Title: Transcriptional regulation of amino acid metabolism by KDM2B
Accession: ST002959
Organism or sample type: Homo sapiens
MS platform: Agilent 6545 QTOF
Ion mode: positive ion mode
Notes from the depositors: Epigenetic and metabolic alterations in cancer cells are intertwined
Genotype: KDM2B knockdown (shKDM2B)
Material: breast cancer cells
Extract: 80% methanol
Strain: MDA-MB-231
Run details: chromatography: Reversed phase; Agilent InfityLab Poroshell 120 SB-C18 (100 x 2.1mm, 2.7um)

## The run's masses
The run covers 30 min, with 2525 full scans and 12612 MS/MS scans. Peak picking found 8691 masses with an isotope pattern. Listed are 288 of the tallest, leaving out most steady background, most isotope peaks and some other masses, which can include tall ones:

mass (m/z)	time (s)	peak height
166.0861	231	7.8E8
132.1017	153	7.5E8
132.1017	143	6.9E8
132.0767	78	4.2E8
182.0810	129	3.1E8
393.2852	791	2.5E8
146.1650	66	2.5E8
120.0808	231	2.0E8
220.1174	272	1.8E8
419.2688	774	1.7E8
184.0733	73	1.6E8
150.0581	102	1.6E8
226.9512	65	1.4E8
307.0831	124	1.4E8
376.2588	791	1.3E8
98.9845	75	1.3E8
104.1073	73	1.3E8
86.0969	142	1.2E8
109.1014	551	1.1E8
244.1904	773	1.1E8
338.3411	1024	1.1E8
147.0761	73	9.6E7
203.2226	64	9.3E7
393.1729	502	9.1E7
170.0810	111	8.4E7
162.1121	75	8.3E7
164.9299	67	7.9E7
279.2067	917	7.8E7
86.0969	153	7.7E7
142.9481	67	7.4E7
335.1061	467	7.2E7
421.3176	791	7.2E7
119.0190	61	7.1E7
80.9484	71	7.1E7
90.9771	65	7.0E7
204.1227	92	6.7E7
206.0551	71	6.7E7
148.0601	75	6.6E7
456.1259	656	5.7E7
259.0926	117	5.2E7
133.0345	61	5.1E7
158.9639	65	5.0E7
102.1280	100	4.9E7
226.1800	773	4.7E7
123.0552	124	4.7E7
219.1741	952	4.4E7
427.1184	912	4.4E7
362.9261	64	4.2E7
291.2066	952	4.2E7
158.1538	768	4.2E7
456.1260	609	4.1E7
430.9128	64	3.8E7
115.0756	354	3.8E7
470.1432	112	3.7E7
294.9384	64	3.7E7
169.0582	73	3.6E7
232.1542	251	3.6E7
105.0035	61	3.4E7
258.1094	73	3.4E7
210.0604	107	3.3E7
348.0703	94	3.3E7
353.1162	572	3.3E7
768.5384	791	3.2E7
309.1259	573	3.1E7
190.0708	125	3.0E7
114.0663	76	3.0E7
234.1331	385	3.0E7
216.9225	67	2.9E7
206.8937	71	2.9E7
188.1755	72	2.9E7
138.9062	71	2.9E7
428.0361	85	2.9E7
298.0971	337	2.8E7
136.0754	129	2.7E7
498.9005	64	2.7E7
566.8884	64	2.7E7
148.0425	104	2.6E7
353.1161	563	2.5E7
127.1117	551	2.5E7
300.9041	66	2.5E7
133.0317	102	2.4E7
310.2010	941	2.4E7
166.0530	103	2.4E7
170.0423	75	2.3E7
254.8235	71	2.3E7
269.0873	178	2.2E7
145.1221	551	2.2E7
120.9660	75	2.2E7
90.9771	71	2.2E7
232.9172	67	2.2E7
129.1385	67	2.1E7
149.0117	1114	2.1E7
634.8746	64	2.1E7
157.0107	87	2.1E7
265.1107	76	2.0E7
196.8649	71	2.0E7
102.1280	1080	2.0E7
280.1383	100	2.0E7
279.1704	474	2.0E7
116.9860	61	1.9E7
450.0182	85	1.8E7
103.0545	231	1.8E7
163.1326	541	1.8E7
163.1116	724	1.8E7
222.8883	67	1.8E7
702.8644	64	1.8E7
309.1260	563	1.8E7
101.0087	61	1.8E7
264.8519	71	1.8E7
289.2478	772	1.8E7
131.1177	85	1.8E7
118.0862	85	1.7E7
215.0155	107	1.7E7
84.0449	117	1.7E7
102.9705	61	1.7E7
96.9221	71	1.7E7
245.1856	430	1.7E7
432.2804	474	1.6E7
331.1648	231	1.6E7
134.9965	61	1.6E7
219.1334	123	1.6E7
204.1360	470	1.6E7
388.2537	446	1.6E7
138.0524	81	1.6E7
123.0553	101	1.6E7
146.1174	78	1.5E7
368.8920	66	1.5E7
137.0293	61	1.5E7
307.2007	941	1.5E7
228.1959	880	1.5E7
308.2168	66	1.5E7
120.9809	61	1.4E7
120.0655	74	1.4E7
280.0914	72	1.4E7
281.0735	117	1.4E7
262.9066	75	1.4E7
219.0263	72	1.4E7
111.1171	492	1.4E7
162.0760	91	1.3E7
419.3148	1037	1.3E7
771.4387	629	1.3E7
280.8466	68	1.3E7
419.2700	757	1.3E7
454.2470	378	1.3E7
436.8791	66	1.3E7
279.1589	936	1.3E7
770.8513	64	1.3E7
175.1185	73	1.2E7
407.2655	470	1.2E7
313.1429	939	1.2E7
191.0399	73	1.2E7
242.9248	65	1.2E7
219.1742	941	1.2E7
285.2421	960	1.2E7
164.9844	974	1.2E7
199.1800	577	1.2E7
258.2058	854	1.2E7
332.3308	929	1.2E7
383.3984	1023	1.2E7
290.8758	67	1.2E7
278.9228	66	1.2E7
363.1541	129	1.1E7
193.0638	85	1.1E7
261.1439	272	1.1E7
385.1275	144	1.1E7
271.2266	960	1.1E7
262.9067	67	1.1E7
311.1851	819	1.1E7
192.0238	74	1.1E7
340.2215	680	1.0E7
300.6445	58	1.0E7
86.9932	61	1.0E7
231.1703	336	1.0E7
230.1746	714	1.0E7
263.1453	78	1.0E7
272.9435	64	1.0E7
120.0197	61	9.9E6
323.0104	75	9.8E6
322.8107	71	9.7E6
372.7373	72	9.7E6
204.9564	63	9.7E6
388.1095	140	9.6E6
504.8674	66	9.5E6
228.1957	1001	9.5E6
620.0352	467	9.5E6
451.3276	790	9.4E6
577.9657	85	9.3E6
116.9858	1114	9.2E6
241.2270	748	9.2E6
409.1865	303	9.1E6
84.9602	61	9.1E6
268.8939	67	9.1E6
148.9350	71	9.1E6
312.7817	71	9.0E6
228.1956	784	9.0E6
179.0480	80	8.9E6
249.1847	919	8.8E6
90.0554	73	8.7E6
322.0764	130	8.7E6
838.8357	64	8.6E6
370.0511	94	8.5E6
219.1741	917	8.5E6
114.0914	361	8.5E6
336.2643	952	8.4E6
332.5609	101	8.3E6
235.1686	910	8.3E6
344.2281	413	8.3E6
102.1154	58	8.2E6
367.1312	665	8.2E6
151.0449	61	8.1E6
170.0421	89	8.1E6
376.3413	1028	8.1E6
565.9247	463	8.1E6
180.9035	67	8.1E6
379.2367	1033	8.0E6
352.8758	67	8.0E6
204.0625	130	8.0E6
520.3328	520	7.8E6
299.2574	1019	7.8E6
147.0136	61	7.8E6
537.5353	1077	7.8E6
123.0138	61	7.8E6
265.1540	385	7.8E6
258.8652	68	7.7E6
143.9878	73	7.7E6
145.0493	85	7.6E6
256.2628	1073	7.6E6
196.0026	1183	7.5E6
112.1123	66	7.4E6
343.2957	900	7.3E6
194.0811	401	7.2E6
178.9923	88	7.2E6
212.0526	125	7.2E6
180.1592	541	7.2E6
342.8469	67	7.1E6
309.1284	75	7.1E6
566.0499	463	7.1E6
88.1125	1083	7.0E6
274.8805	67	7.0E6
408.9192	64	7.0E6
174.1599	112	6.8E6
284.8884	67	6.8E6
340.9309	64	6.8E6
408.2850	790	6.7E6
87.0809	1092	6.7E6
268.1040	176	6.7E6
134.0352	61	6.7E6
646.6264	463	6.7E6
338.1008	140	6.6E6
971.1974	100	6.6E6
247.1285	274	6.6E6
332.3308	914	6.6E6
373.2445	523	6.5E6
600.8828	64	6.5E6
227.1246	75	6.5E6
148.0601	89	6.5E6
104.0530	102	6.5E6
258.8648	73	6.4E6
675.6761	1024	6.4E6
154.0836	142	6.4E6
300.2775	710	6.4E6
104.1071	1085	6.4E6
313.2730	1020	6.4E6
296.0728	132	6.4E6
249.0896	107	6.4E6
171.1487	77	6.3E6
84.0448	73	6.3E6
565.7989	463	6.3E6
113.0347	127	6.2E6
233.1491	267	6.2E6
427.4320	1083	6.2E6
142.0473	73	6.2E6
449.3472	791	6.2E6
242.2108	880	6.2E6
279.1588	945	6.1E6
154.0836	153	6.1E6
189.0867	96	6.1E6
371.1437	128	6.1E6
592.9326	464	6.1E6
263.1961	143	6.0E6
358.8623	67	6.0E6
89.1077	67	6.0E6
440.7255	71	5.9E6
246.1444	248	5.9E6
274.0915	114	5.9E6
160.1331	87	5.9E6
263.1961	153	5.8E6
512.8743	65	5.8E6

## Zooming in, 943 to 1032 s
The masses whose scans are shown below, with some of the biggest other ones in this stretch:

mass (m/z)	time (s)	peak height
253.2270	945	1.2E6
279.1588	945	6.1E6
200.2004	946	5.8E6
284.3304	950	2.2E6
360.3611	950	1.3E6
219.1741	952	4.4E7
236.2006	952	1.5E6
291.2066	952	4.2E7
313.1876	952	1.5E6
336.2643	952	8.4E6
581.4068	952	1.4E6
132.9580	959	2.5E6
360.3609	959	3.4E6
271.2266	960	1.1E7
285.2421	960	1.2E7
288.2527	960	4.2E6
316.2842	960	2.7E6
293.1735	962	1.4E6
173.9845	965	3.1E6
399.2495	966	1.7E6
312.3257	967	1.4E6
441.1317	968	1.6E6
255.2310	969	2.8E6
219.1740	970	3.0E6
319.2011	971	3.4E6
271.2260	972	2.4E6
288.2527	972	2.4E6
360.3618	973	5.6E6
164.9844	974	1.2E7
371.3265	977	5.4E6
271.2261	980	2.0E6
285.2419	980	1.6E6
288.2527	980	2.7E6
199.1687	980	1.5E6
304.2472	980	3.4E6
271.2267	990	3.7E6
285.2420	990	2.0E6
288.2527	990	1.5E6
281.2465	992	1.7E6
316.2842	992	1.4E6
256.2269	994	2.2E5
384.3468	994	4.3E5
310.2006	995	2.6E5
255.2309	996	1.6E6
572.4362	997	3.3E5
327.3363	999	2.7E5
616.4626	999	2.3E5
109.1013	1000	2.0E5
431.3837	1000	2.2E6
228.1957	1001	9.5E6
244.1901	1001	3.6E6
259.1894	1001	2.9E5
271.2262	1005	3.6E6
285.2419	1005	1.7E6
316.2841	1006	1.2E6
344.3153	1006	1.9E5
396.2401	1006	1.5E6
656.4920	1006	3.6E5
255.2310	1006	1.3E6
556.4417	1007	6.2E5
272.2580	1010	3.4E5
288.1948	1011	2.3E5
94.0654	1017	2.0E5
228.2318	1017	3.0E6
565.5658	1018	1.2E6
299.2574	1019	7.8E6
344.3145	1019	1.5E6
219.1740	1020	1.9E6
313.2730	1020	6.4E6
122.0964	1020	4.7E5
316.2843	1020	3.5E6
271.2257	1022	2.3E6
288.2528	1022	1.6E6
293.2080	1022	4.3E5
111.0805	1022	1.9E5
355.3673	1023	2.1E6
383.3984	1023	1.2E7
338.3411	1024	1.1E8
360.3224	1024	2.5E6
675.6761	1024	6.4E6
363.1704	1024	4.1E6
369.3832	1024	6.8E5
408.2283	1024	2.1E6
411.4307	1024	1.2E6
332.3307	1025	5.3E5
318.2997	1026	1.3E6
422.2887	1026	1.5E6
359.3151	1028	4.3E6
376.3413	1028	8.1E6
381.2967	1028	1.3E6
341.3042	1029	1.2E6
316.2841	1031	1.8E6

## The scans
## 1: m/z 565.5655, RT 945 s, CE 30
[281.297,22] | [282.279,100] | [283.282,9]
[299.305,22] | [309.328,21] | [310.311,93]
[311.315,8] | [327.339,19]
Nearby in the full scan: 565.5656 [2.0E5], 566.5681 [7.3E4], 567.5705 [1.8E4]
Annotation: Likely N-[2-(hexadecanoylamino)ethyl]octadecanamide, CCCCCCCCCCCCCCCCCC(=O)NCCNC(=O)CCCCCCCCCCCCCCC or a close isomer (C36H72N2O2, [M+H]+). (p = 0.73). Class: Fatty Acyls.
Fragment ions: m/z 281.297 C18H37N2+ | m/z 282.279 C18H36NO+ | m/z 309.328 C20H41N2+ | m/z 310.311 C20H40NO+ | m/z 327.339 C20H43N2O+

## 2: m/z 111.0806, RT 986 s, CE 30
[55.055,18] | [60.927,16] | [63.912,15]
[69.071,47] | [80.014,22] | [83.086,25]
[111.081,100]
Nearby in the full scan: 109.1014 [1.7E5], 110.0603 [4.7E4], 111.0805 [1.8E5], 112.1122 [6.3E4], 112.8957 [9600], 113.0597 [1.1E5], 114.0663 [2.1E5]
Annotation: Ion C7H11O+, likely [M+H]+ of C7H10O; structure open. (p = 0.79).
Fragment ions: m/z 55.055 C4H7+ (loss of C3H4O) | m/z 69.071 C5H9+ (loss of C2H2O) | m/z 83.086 C6H11+ (loss of CO) | m/z 111.081 C7H11O+ (precursor)

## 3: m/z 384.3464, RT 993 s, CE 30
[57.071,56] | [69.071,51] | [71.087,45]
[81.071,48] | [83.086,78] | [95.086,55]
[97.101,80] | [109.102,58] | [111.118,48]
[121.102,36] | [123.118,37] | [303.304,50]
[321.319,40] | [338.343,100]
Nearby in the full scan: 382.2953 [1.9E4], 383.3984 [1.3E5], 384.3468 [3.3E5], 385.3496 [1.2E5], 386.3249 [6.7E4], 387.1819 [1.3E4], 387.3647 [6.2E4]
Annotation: Ion C23H46NO3+, likely [M+H]+ of C23H45NO3; structure open. (p = 0.92).
Chance of each structure for C23H45NO3 [M+H]+: 0.14 23-amino-23-oxotricosanoic acid, NC(=O)CCCCCCCCCCCCCCCCCCCCCC(=O)O | 0.86 something else
Fragment ions: m/z 57.071 C4H9+ | m/z 69.071 C5H9+ | m/z 71.087 C5H11+ | m/z 81.071 C6H9+ | m/z 83.086 C6H11+ | m/z 95.086 C7H11+ | m/z 97.101 C7H13+ | m/z 109.102 C8H13+ | m/z 111.118 C8H15+ | m/z 121.102 C9H13+ | m/z 123.118 C9H15+ | m/z 338.343 C22H44NO+ (loss of CH2O2)

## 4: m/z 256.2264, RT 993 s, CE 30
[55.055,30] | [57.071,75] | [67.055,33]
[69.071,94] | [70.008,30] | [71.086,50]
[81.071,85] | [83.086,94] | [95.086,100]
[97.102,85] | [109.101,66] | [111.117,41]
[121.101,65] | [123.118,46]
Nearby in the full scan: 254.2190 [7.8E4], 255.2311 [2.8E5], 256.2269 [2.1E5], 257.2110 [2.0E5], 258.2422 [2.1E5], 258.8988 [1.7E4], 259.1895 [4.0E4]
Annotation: Ion C15H30NO2+, likely [M+NH4]+ of C15H26O2; structure open. (p = 0.85).
Fragment ions: m/z 55.055 C4H7+ | m/z 57.071 C4H9+ | m/z 67.055 C5H7+ | m/z 69.071 C5H9+ | m/z 71.086 C5H11+ | m/z 81.071 C6H9+ | m/z 83.086 C6H11+ | m/z 95.086 C7H11+ | m/z 97.102 C7H13+ | m/z 109.101 C8H13+ | m/z 111.117 C8H15+ | m/z 121.101 C9H13+ | m/z 123.118 C9H15+

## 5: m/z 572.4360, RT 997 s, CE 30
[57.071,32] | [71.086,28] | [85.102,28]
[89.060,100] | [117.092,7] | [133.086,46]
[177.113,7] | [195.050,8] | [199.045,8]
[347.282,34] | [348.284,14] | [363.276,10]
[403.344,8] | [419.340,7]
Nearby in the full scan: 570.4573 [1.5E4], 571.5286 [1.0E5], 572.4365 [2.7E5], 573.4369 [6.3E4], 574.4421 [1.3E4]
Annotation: Ion C28H62NO10+, likely [M+NH4]+ of C28H58O10; structure open. (p = 0.94). Class: Organooxygen compounds.
Chance of each structure for C28H58O10 [M+NH4]+: 0.53 CCCCCCCCCCOCCOCCOCCOCCOCCOCCOCCOCCOCCO | 0.04 CC(C)CCCCCCCOCCOCCOCCOCCOCCOCCOCCOCCOCCO | 0.43 something else
Fragment ions: m/z 57.071 C4H9+ | m/z 71.086 C5H11+ | m/z 85.102 C6H13+ | m/z 89.060 C4H9O2+ | m/z 117.092 C6H13O2+ | m/z 133.086 C6H13O3+ | m/z 177.113 C8H17O4+ | m/z 199.045 C5H11O8+

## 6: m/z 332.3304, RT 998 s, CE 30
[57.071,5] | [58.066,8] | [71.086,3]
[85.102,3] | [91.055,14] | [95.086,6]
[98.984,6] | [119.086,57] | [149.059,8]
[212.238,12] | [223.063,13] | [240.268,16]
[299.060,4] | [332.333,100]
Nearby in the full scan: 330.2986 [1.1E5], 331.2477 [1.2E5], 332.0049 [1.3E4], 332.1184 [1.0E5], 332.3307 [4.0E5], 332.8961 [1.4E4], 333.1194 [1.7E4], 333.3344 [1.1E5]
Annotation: The ion is C23H42N+. (p = 0.91).
Fragment ions: m/z 57.071 C4H9+ | m/z 58.066 C3H8N+ | m/z 71.086 C5H11+ | m/z 85.102 C6H13+ | m/z 91.055 C7H7+ | m/z 95.086 C7H11+ | m/z 119.086 C9H11+ | m/z 212.238 C14H30N+ | m/z 332.333 C23H42N+ (precursor)

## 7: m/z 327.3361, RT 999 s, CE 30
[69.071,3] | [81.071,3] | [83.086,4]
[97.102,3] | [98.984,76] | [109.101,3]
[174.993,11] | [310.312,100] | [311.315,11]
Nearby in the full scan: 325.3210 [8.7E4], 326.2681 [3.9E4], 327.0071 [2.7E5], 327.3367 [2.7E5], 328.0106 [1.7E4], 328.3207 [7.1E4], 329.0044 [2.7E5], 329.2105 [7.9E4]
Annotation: The ion is C20H43N2O+. Possibly formed in the source. (p = 0.95).
Fragment ions: m/z 83.086 C6H11+ | m/z 310.312 C20H40NO+ (loss of NH3)

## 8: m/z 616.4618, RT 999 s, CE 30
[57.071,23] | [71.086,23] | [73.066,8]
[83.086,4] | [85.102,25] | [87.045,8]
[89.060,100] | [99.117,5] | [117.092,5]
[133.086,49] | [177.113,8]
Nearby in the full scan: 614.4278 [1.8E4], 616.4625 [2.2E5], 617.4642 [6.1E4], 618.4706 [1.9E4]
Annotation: Ion C30H66NO11+, likely [M+NH4]+ of C30H62O11; structure open. (p = 0.98). Class: Organooxygen compounds.
Chance of each structure for C30H62O11 [M+NH4]+: 0.46 CCCCCCCCCCOCCOCCOCCOCCOCCOCCOCCOCCOCCOCCO | 0.54 something else
Fragment ions: m/z 57.071 C4H9+ | m/z 71.086 C5H11+ | m/z 73.066 C4H9O+ | m/z 85.102 C6H13+ | m/z 87.045 C4H7O2+ | m/z 89.060 C4H9O2+ | m/z 99.117 C7H15+ | m/z 117.092 C6H13O2+ | m/z 133.086 C6H13O3+ | m/z 177.113 C8H17O4+

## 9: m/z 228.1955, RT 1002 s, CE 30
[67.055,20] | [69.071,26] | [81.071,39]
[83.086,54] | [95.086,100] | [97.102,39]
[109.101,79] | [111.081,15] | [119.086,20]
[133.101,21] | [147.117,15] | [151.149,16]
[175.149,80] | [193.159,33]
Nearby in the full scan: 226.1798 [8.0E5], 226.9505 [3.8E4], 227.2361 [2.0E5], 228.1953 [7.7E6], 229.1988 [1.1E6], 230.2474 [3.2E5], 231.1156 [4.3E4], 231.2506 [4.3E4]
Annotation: The ion is C13H26NO2+. (p = 1.00). Class: Fatty Acyls.
Fragment ions: m/z 67.055 C5H7+ | m/z 69.071 C5H9+ | m/z 81.071 C6H9+ | m/z 83.086 C6H11+ | m/z 95.086 C7H11+ | m/z 97.102 C7H13+ | m/z 109.101 C8H13+ | m/z 111.081 C7H11O+ | m/z 119.086 C9H11+ | m/z 133.101 C10H13+ | m/z 147.117 C11H15+ | m/z 151.149 C11H19+ (loss of C2H7NO2) | m/z 175.149 C13H19+ (loss of 2 H2O + NH3) | m/z 193.159 C13H21O+ (loss of H2O + NH3)

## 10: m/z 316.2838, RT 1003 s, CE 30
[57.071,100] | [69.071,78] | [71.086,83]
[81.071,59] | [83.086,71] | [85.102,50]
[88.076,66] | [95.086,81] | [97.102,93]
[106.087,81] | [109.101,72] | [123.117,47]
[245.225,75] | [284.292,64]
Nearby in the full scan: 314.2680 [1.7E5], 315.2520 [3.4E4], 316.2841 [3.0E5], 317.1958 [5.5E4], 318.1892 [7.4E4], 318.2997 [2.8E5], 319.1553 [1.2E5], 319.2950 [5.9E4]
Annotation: The ion is C18H38NO3+. (p = 1.00).
Fragment ions: m/z 57.071 C4H9+ | m/z 69.071 C5H9+ | m/z 71.086 C5H11+ | m/z 81.071 C6H9+ | m/z 83.086 C6H11+ | m/z 85.102 C6H13+ | m/z 95.086 C7H11+ | m/z 97.102 C7H13+ | m/z 109.101 C8H13+ | m/z 123.117 C9H15+

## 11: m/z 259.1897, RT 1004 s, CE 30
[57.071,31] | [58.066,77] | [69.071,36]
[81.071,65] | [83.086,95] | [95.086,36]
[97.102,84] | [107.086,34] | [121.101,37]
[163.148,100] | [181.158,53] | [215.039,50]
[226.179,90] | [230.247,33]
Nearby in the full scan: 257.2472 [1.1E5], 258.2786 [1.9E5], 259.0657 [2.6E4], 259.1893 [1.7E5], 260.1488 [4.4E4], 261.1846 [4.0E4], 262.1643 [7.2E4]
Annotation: Ion C14H27O4+, likely [M+H]+ of C14H26O4; structure open. (p = 0.97).
Fragment ions: m/z 57.071 C4H9+ | m/z 69.071 C5H9+ | m/z 81.071 C6H9+ | m/z 83.086 C6H11+ | m/z 95.086 C7H11+ | m/z 97.102 C7H13+ | m/z 107.086 C8H11+ | m/z 121.101 C9H13+ | m/z 163.148 C12H19+

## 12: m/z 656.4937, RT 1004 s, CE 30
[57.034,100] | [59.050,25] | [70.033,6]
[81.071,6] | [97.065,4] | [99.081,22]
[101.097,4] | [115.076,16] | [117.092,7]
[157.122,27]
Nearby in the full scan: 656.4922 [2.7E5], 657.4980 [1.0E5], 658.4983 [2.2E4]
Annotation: Ion C33H70NO11+, likely [M+NH4]+ of C33H66O11; structure open. (p = 0.96). Class: Organooxygen compounds.
Chance of each structure for C33H66O11 [M+NH4]+: 0.10 C=CCOCC(C)OCC(C)OCC(C)OCC(C)OCC(C)OCC(C)OCC(C)OCC(C)OCC(C)OCC(C)O (in silico) | 0.08 C=CCOC(C)COC(C)COC(C)COC(C)COC(C)COC(C)COC(C)COC(C)COC(C)COC(C)CO (in silico) | 0.03 CCC(C)(C)C(=O)OCC(C)OCC(C)OCC(C)OCC(C)OCC(C)OCC(C)OCC(C)OCC(C)OCC(C)O | 0.03 C=CCOCCCOCCCOCCCOCCCOCCCOCCCOCCCOCCCOCCCOCC(C)O | 0.76 something else
Fragment ions: m/z 57.034 C3H5O+ | m/z 59.050 C3H7O+ | m/z 81.071 C6H9+ | m/z 99.081 C6H11O+ | m/z 115.076 C6H11O2+ | m/z 117.092 C6H13O2+ | m/z 157.122 C9H17O2+

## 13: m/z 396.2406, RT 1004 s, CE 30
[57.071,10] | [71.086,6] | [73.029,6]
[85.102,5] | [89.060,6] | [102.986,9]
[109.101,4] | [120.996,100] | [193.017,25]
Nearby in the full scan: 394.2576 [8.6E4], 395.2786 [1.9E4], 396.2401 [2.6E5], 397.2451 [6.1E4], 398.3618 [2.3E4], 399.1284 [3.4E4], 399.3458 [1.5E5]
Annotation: Ion C18H38NO6S+, likely [M+NH4]+ of C18H34O6S; structure open. (p = 0.95). Class: Carboxylic acids and derivatives.
Chance of each structure for C18H34O6S [M+NH4]+: 0.17 CCCCCCCCCCCCOC(=O)CCS(=O)(=O)CCC(=O)O (in silico) | 0.83 something else
Fragment ions: m/z 57.071 C4H9+ | m/z 71.086 C5H11+ | m/z 73.029 C3H5O2+ | m/z 85.102 C6H13+ | m/z 89.060 C4H9O2+ | m/z 102.986 C3H3O2S+ | m/z 120.996 C3H5O3S+ | m/z 193.017 C6H9O5S+

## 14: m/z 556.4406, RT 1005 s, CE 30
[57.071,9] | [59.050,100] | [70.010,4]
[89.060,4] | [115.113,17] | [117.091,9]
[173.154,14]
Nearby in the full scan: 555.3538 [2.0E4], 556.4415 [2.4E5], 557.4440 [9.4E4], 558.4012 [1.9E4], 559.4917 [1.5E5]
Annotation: Ion C28H62NO9+, likely [M+NH4]+ of C28H58O9; structure open. (p = 0.96). Class: Organooxygen compounds.
Chance of each structure for C28H58O9 [M+NH4]+: 0.49 CCCCOCC(C)OCC(C)OCC(C)OCC(C)OCC(C)OCC(C)OCC(C)OCC(C)O | 0.08 CCCCOC(C)COC(C)COC(C)COC(C)COC(C)COC(C)COC(C)COC(C)CO | 0.43 something else
Fragment ions: m/z 57.071 C4H9+ | m/z 59.050 C3H7O+ | m/z 115.113 C7H15O+ | m/z 117.091 C6H13O2+ | m/z 173.154 C10H21O2+

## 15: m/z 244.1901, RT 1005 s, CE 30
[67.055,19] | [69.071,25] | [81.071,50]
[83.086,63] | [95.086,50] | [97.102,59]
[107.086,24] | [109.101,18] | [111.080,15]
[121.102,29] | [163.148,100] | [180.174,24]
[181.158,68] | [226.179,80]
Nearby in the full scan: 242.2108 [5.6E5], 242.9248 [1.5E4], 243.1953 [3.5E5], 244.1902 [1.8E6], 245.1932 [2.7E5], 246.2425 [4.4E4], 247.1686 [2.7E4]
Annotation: The ion is C13H26NO3+. (p = 1.00). Class: Fatty Acyls.
Fragment ions: m/z 67.055 C5H7+ | m/z 69.071 C5H9+ | m/z 81.071 C6H9+ | m/z 83.086 C6H11+ | m/z 95.086 C7H11+ | m/z 97.102 C7H13+ | m/z 107.086 C8H11+ | m/z 109.101 C8H13+ | m/z 111.080 C7H11O+ | m/z 121.102 C9H13+ | m/z 163.148 C12H19+

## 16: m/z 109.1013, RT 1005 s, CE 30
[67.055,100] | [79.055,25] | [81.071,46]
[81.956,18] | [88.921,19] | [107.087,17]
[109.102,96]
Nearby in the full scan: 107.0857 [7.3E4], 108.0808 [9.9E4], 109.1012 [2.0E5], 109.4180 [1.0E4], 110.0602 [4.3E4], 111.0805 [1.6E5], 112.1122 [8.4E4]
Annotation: The ion is C8H13+. Possibly formed in the source. (p = 1.00).
Fragment ions: m/z 67.055 C5H7+ (loss of C3H6) | m/z 79.055 C6H7+ (loss of C2H6) | m/z 81.071 C6H9+ (loss of C2H4) | m/z 109.102 C8H13+ (precursor)

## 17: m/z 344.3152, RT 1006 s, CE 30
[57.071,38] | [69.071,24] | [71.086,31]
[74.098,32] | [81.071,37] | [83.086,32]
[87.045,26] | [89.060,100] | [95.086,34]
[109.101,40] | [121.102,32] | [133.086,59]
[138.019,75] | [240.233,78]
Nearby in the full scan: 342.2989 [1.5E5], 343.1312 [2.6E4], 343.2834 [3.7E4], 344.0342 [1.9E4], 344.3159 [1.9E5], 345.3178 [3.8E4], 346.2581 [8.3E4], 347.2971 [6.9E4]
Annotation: The ion is C20H42NO3+. (p = 0.93).
Fragment ions: m/z 57.071 C4H9+ | m/z 69.071 C5H9+ | m/z 71.086 C5H11+ | m/z 81.071 C6H9+ | m/z 83.086 C6H11+ | m/z 87.045 C4H7O2+ | m/z 95.086 C7H11+ | m/z 109.101 C8H13+ | m/z 121.102 C9H13+ | m/z 240.233 C15H30NO+

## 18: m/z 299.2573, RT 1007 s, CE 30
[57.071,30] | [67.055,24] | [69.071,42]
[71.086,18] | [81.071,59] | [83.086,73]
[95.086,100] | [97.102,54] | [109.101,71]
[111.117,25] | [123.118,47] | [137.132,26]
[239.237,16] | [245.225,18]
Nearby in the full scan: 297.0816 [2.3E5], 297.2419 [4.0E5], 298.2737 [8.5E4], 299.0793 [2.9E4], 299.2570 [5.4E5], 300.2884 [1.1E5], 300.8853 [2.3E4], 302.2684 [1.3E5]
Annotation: The ion is C18H35O3+. (p = 1.00).
Fragment ions: m/z 57.071 C4H9+ | m/z 67.055 C5H7+ | m/z 69.071 C5H9+ | m/z 71.086 C5H11+ | m/z 81.071 C6H9+ | m/z 83.086 C6H11+ | m/z 95.086 C7H11+ | m/z 97.102 C7H13+ | m/z 109.101 C8H13+ | m/z 111.117 C8H15+ | m/z 123.118 C9H15+ | m/z 137.132 C10H17+

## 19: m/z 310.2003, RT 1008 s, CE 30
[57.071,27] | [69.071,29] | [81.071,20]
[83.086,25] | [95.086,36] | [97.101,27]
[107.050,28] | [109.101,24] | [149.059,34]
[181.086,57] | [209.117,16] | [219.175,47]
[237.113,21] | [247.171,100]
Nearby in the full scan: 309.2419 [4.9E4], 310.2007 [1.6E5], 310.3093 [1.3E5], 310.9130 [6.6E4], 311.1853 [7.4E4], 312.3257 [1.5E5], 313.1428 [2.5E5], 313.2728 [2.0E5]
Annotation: Ion C17H28NO4+, likely [M+NH4]+ of C17H24O4; structure open. (p = 0.92).
Fragment ions: m/z 57.071 C4H9+ | m/z 69.071 C5H9+ | m/z 81.071 C6H9+ | m/z 83.086 C6H11+ | m/z 95.086 C7H11+ | m/z 97.101 C7H13+ | m/z 107.050 C7H7O+ | m/z 109.101 C8H13+ | m/z 149.059 C9H9O2+ | m/z 181.086 C10H13O3+ | m/z 209.117 C12H17O3+ | m/z 219.175 C15H23O+ (loss of C2H5NO3) | m/z 237.113 C13H17O4+ (loss of C4H11N) | m/z 247.171 C16H23O2+ (loss of CH5NO2)

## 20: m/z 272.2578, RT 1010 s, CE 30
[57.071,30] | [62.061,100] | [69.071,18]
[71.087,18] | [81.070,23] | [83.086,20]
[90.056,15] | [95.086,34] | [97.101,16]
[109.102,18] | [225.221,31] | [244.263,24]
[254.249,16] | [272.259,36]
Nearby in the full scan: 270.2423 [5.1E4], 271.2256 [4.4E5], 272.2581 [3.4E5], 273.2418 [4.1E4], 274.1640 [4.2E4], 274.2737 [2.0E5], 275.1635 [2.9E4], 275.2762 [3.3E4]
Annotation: Fragments are those of a N-acylethanolamine. Mass fits NAE 14:0, C16H33NO2, as [M+H]+.
Fragment ions: m/z 57.071 C4H9+ | m/z 62.061 C2H8NO+ | m/z 69.071 C5H9+ | m/z 71.087 C5H11+ | m/z 81.070 C6H9+ | m/z 83.086 C6H11+ | m/z 90.056 C3H8NO2+ | m/z 95.086 C7H11+ | m/z 97.101 C7H13+ | m/z 109.102 C8H13+ | m/z 254.249 C16H32NO+ (loss of H2O) | m/z 272.259 C16H34NO2+ (precursor)

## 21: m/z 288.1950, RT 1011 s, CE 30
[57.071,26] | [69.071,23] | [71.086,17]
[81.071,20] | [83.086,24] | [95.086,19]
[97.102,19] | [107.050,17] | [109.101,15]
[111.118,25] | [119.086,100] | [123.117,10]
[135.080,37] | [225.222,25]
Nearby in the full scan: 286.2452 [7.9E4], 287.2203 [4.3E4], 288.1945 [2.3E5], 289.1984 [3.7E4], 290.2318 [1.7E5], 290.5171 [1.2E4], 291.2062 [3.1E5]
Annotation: Ion C18H26NO2+, likely [M+NH4]+ of C18H22O2; structure open. (p = 0.96).
Chance of each structure for C18H22O2 [M+NH4]+: 0.12 Dicumyl peroxide, CC(C)(OOC(C)(C)c1ccccc1)c1ccccc1 | 0.88 something else
Fragment ions: m/z 57.071 C4H9+ | m/z 69.071 C5H9+ | m/z 71.086 C5H11+ | m/z 81.071 C6H9+ | m/z 83.086 C6H11+ | m/z 95.086 C7H11+ | m/z 97.102 C7H13+ | m/z 107.050 C7H7O+ | m/z 109.101 C8H13+ | m/z 111.118 C8H15+ | m/z 119.086 C9H11+ | m/z 123.117 C9H15+ | m/z 135.080 C9H11O+

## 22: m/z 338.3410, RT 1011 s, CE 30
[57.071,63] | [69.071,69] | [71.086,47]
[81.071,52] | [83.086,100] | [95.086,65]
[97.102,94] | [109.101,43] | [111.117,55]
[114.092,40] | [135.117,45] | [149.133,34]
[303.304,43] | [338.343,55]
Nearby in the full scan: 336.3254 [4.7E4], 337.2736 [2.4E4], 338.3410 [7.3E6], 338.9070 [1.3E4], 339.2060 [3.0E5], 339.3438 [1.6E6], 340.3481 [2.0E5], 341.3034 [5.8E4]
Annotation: The ion is C22H44NO+. (p = 1.00). Class: Fatty Acyls. Possibly formed in the source.
Fragment ions: m/z 57.071 C4H9+ | m/z 69.071 C5H9+ | m/z 71.086 C5H11+ | m/z 81.071 C6H9+ | m/z 83.086 C6H11+ | m/z 95.086 C7H11+ | m/z 97.102 C7H13+ | m/z 109.101 C8H13+ | m/z 111.117 C8H15+ | m/z 114.092 C6H12NO+ | m/z 135.117 C10H15+ | m/z 149.133 C11H17+ | m/z 338.343 C22H44NO+ (precursor)

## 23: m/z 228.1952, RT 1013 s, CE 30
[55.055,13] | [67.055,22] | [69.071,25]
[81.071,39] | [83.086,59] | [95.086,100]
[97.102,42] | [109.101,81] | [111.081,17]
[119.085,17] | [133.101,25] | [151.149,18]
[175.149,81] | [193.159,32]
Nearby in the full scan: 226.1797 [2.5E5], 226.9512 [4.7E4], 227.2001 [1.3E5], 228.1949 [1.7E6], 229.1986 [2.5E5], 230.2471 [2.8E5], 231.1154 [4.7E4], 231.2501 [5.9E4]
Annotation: The ion is C13H26NO2+. (p = 1.00). Class: Fatty Acyls.
Fragment ions: m/z 55.055 C4H7+ | m/z 67.055 C5H7+ | m/z 69.071 C5H9+ | m/z 81.071 C6H9+ | m/z 83.086 C6H11+ | m/z 95.086 C7H11+ | m/z 97.102 C7H13+ | m/z 109.101 C8H13+ | m/z 111.081 C7H11O+ | m/z 119.085 C9H11+ | m/z 133.101 C10H13+ | m/z 151.149 C11H19+ (loss of C2H7NO2) | m/z 175.149 C13H19+ (loss of 2 H2O + NH3) | m/z 193.159 C13H21O+ (loss of H2O + NH3)

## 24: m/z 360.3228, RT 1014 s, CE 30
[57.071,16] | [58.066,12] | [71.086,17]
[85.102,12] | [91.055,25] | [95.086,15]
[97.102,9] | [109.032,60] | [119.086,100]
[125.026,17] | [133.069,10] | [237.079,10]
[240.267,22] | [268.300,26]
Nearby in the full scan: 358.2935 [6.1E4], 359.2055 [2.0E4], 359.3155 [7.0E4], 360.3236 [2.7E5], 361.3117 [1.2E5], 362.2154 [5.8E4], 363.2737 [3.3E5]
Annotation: Appears at about the same time as scan 22, and together they fit one molecule, C22H43NO, as [M+H]+ there and [M+Na]+ here. Tentatively the lipid FA 22:1 amide (C22H43NO, [M+Na]+). This ion alone may not settle the call. (p = 0.91).
Fragment ions: m/z 57.071 C4H9+ | m/z 58.066 C3H8N+ | m/z 71.086 C5H11+ | m/z 85.102 C6H13+ | m/z 91.055 C7H7+ | m/z 95.086 C7H11+ | m/z 97.102 C7H13+ | m/z 119.086 C9H11+ | m/z 268.300 C18H38N+ (loss of C4H5NaO)

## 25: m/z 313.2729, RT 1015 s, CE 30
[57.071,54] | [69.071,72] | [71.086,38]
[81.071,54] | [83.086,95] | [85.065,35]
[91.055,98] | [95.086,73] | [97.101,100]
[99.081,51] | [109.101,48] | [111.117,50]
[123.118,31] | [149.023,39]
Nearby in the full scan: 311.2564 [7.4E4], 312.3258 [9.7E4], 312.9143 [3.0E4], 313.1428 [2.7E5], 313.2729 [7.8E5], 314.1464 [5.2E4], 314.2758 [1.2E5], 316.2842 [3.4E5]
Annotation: The ion is C19H37O3+. (p = 1.00). Class: Fatty Acyls.
Fragment ions: m/z 57.071 C4H9+ | m/z 69.071 C5H9+ | m/z 71.086 C5H11+ | m/z 81.071 C6H9+ | m/z 83.086 C6H11+ | m/z 85.065 C5H9O+ | m/z 91.055 C7H7+ | m/z 95.086 C7H11+ | m/z 97.101 C7H13+ | m/z 99.081 C6H11O+ | m/z 109.101 C8H13+ | m/z 111.117 C8H15+ | m/z 123.118 C9H15+

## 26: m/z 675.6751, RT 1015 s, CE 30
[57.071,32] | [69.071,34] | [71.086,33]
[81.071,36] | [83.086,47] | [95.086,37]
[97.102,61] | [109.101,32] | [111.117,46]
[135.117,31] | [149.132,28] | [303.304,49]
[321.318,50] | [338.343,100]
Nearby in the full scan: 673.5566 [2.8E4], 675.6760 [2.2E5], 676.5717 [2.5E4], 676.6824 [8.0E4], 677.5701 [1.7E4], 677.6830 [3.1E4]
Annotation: Appears at about the same time as scan 24, and the two masses fit one molecule, C22H43NO, as [M+Na]+ there and [2M+H]+ here. That would make the ion C44H87N2O2+.
Fragment ions: m/z 57.071 C4H9+ | m/z 69.071 C5H9+ | m/z 71.086 C5H11+ | m/z 81.071 C6H9+ | m/z 83.086 C6H11+ | m/z 95.086 C7H11+ | m/z 97.102 C7H13+ | m/z 109.101 C8H13+ | m/z 111.117 C8H15+ | m/z 135.117 C10H15+ | m/z 338.343 C22H44NO+

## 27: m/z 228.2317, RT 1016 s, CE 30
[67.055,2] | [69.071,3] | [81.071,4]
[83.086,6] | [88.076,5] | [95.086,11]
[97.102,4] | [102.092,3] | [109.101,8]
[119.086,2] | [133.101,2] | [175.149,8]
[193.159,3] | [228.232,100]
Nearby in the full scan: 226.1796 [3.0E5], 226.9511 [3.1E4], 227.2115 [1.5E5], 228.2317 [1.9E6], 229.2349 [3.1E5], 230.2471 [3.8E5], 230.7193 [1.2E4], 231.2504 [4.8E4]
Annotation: Ion C14H30NO+, likely [M+H]+ of C14H29NO; structure open. (p = 0.94).
Chance of each structure for C14H29NO [M+H]+: 0.27 2-aminotetradec-3-en-1-ol, CCCCCCCCCCC=CC(N)CO | 0.73 something else
Fragment ions: m/z 67.055 C5H7+ | m/z 69.071 C5H9+ | m/z 81.071 C6H9+ | m/z 83.086 C6H11+ | m/z 88.076 C4H10NO+ | m/z 95.086 C7H11+ | m/z 97.102 C7H13+ | m/z 102.092 C5H12NO+ | m/z 109.101 C8H13+ | m/z 228.232 C14H30NO+ (precursor)

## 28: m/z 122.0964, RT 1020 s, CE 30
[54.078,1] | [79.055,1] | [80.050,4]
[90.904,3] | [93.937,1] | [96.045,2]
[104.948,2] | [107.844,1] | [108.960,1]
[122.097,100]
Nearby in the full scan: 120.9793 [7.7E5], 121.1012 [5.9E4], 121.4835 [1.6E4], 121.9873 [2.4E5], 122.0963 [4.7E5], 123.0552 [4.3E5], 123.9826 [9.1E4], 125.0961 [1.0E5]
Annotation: Tentative composition C8H12N+.

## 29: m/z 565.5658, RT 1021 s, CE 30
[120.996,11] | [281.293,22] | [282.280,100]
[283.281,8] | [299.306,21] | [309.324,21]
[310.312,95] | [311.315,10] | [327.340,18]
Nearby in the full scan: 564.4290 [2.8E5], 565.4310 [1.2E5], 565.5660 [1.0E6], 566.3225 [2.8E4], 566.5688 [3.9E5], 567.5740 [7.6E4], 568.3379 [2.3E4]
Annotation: Likely N-[2-(hexadecanoylamino)ethyl]octadecanamide, CCCCCCCCCCCCCCCCCC(=O)NCCNC(=O)CCCCCCCCCCCCCCC or a close isomer (C36H72N2O2, [M+H]+). (p = 0.73). Class: Fatty Acyls.
Fragment ions: m/z 282.280 C18H36NO+ | m/z 299.306 C18H39N2O+ | m/z 310.312 C20H40NO+

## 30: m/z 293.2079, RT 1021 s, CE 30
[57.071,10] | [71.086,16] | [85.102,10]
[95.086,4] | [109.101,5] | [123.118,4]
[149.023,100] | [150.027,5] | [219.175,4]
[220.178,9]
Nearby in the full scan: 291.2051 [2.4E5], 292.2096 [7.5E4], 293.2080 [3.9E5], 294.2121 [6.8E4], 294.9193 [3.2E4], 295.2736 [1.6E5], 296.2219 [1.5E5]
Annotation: The ion is C16H30NaO3+. This ion alone may not settle the call.

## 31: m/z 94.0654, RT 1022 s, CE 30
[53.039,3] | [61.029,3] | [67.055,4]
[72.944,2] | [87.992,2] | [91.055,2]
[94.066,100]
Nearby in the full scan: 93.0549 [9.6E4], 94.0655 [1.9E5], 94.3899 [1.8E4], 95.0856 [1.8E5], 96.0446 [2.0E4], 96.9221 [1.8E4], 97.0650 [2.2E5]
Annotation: Tentative composition C6H8N+.

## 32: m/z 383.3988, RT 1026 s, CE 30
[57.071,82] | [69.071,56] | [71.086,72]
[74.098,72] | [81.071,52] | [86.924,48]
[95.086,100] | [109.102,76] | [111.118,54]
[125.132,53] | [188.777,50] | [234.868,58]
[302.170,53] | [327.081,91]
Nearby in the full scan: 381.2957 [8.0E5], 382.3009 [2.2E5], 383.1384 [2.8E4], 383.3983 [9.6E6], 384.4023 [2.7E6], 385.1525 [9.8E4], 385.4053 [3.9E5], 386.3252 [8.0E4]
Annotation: Tentative composition C24H51N2O+. This scan alone may not settle the call. (p = 0.80).
Fragment ions: m/z 57.071 C4H9+ | m/z 69.071 C5H9+ | m/z 71.086 C5H11+ | m/z 74.098 C4H12N+ | m/z 81.071 C6H9+ | m/z 95.086 C7H11+ | m/z 109.102 C8H13+ | m/z 111.118 C8H15+ | m/z 125.132 C9H17+

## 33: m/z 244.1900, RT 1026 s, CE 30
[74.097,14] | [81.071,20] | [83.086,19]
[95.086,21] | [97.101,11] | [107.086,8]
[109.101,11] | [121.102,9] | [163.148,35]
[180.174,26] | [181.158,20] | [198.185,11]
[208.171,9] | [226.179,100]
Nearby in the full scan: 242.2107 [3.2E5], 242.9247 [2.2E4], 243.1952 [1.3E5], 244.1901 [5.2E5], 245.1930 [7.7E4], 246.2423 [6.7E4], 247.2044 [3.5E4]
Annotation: Ion C13H26NO3+, likely [M+H]+ of C13H25NO3; structure open.

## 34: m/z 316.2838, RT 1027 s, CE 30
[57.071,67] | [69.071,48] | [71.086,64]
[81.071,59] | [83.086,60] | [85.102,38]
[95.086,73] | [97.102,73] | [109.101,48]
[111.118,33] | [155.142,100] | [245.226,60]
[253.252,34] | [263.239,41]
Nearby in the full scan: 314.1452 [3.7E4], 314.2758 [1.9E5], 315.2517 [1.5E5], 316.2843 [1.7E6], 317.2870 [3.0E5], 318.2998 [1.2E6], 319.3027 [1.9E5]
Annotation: Ion C18H38NO3+, likely [M+NH4]+ of C18H34O3; structure open. (p = 0.92).
Fragment ions: m/z 57.071 C4H9+ | m/z 69.071 C5H9+ | m/z 71.086 C5H11+ | m/z 81.071 C6H9+ | m/z 83.086 C6H11+ | m/z 85.102 C6H13+ | m/z 95.086 C7H11+ | m/z 97.102 C7H13+ | m/z 109.101 C8H13+ | m/z 111.118 C8H15+

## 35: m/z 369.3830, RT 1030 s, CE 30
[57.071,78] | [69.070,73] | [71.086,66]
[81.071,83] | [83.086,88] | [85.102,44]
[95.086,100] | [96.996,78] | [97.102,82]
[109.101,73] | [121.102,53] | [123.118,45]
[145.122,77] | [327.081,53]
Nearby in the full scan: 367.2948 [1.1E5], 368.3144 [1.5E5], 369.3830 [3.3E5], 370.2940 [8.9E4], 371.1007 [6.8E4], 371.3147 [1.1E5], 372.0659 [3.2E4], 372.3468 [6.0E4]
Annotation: Tentative composition C23H49N2O+. This spectrum alone may not be enough to confirm it. (p = 0.69).
Fragment ions: m/z 57.071 C4H9+ | m/z 69.070 C5H9+ | m/z 71.086 C5H11+ | m/z 81.071 C6H9+ | m/z 83.086 C6H11+ | m/z 85.102 C6H13+ | m/z 95.086 C7H11+ | m/z 97.102 C7H13+ | m/z 109.101 C8H13+ | m/z 121.102 C9H13+ | m/z 123.118 C9H15+

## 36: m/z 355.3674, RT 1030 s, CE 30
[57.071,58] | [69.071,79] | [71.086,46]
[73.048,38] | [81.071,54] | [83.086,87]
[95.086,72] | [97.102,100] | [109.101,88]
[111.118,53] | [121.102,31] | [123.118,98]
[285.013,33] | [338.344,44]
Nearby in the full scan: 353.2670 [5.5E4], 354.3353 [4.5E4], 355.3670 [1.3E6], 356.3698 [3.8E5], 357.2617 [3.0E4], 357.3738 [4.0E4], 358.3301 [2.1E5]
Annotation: This mass peaks at the same time as that of scan 24, and together they fit one molecule, C22H43NO, as [M+Na]+ there and [M+NH4]+ here. Tentatively the lipid FA 22:1 amide (C22H43NO, [M+NH4]+). (p = 0.82).
Fragment ions: m/z 57.071 C4H9+ | m/z 69.071 C5H9+ | m/z 71.086 C5H11+ | m/z 81.071 C6H9+ | m/z 83.086 C6H11+ | m/z 95.086 C7H11+ | m/z 97.102 C7H13+ | m/z 109.101 C8H13+ | m/z 111.118 C8H15+ | m/z 121.102 C9H13+ | m/z 123.118 C9H15+ | m/z 338.344 C22H44NO+ (loss of NH3)

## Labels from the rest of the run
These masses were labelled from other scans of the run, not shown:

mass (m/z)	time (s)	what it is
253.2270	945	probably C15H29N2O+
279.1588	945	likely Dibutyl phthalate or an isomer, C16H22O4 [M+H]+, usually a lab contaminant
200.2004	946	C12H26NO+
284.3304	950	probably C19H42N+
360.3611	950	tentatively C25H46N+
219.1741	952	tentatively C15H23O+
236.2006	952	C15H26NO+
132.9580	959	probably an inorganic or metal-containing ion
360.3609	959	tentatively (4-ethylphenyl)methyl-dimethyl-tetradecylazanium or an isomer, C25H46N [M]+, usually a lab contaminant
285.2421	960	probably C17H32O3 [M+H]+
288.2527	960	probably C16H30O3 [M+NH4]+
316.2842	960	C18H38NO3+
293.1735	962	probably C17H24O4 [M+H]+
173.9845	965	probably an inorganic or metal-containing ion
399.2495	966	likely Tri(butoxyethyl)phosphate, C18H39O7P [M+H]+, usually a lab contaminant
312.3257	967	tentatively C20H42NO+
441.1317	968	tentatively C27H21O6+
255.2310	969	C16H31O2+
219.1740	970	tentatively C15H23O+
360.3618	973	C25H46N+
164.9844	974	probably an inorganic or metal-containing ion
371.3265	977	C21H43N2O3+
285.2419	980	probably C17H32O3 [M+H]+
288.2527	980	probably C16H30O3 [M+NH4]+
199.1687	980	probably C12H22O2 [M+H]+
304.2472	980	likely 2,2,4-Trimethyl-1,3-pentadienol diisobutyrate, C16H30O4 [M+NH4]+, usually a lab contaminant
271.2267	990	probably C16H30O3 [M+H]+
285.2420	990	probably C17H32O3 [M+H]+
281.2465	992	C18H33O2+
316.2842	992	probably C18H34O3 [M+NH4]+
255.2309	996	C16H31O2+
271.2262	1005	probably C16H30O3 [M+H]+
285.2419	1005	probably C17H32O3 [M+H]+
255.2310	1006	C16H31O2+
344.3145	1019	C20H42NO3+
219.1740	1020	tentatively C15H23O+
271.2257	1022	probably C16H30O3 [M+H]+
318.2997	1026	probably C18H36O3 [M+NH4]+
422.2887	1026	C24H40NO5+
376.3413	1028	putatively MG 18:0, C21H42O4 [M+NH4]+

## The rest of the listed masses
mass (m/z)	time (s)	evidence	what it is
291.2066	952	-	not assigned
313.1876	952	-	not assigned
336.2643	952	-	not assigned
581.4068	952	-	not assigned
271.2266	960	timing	probably [M+H]+ of the molecule that gives 288.2527 (C16H30O3)
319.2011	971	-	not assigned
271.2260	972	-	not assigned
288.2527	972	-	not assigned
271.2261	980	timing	probably [M+H]+ of the molecule that gives 288.2527 (C16H30O3)
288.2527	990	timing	probably [M+NH4]+ of the molecule that gives 271.2267 (C16H30O3)
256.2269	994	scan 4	probably C15H26O2 [M+NH4]+
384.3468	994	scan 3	probably C23H45NO3 [M+H]+
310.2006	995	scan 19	probably C17H24O4 [M+NH4]+
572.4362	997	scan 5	probably C28H58O10 [M+NH4]+
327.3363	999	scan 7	C20H43N2O+
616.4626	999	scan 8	probably C30H62O11 [M+NH4]+
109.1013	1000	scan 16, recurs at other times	C8H13+ (perhaps background, or a peak's tail)
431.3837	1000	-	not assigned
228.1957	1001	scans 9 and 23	C13H26NO2+
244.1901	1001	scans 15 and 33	probably C13H25NO3 [M+H]+
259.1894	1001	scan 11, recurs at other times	probably C14H26O4 [M+H]+ (perhaps background, or a peak's tail)
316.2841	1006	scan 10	C18H38NO3+
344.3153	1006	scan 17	C20H42NO3+
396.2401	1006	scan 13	probably C18H34O6S [M+NH4]+
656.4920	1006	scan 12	probably C33H66O11 [M+NH4]+
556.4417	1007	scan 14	probably C28H58O9 [M+NH4]+
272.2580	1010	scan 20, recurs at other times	NAE 14:0, C16H33NO2 [M+H]+ (perhaps background, or a peak's tail)
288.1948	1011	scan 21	probably C18H22O2 [M+NH4]+
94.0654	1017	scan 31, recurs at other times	tentatively C6H8N+ (perhaps background, or a peak's tail)
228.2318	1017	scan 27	probably C14H29NO [M+H]+
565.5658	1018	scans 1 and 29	likely N-[2-(hexadecanoylamino)ethyl]octadecanamide or an isomer, C36H72N2O2 [M+H]+, usually a lab contaminant
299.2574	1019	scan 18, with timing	probably [M+H]+ of the molecule that gives 316.2843 (C18H34O3)
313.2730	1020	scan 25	C19H37O3+
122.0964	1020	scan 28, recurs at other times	tentatively C8H12N+ (perhaps background, or a peak's tail)
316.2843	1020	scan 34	probably C18H34O3 [M+NH4]+
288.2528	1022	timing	probably [M+NH4]+ of the molecule that gives 271.2257 (C16H30O3)
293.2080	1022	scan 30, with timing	probably [M+Na]+ of the molecule that gives 271.2257 (C16H30O3)
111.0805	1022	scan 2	probably C7H10O [M+H]+
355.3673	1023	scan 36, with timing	probably [M+NH4]+ of the molecule that gives 360.3224 (tentatively FA 22:1 amide), usually a lab contaminant
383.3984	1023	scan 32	tentatively C24H51N2O+
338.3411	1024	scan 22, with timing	probably [M+H]+ of the molecule that gives 360.3224 (tentatively FA 22:1 amide), usually a lab contaminant
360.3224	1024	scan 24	tentatively FA 22:1 amide, C22H43NO [M+Na]+, usually a lab contaminant
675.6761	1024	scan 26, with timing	probably [2M+H]+ of the molecule that gives 360.3224 (tentatively FA 22:1 amide), usually a lab contaminant
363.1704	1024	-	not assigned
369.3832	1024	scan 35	tentatively C23H49N2O+
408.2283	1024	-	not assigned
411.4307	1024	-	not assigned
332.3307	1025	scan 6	C23H42N+
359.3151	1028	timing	probably [M+H]+ of the molecule that gives 376.3413 (putatively MG 18:0)
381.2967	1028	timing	probably [M+Na]+ of the molecule that gives 376.3413 (putatively MG 18:0)
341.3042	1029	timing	probably [M+H-H2O]+ of the molecule that gives 376.3413 (putatively MG 18:0)
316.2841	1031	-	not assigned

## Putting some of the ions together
- At 960 s, 2 masses probably come from one molecule, C16H30O3: 288.2527 [M+NH4]+ and 271.2266 [M+H]+.
- At 980 s, 2 masses probably come from one molecule, C16H30O3: 288.2527 [M+NH4]+ and 271.2261 [M+H]+.
- At 990 s, 2 masses probably come from one molecule, C16H30O3: 271.2267 [M+H]+ and 288.2527 [M+NH4]+.
- At 1020 s, 2 masses probably come from one molecule, C18H34O3: 316.2843 [M+NH4]+ and 299.2574 [M+H]+.
- At 1022 s, 3 masses probably come from one molecule, C16H30O3: 271.2257 [M+H]+, 293.2080 [M+Na]+ and 288.2528 [M+NH4]+.
- At 1024 s, 4 masses probably come from one molecule, tentatively FA 22:1 amide (C22H43NO), usually a lab contaminant: 360.3224 [M+Na]+, 338.3411 [M+H]+, 355.3673 [M+NH4]+ and 675.6761 [2M+H]+.
- At 1028 s, 4 masses probably come from one molecule, putatively MG 18:0 (C21H42O4): 376.3413 [M+NH4]+, 359.3151 [M+H]+, 381.2967 [M+Na]+ and 341.3042 [M+H-H2O]+.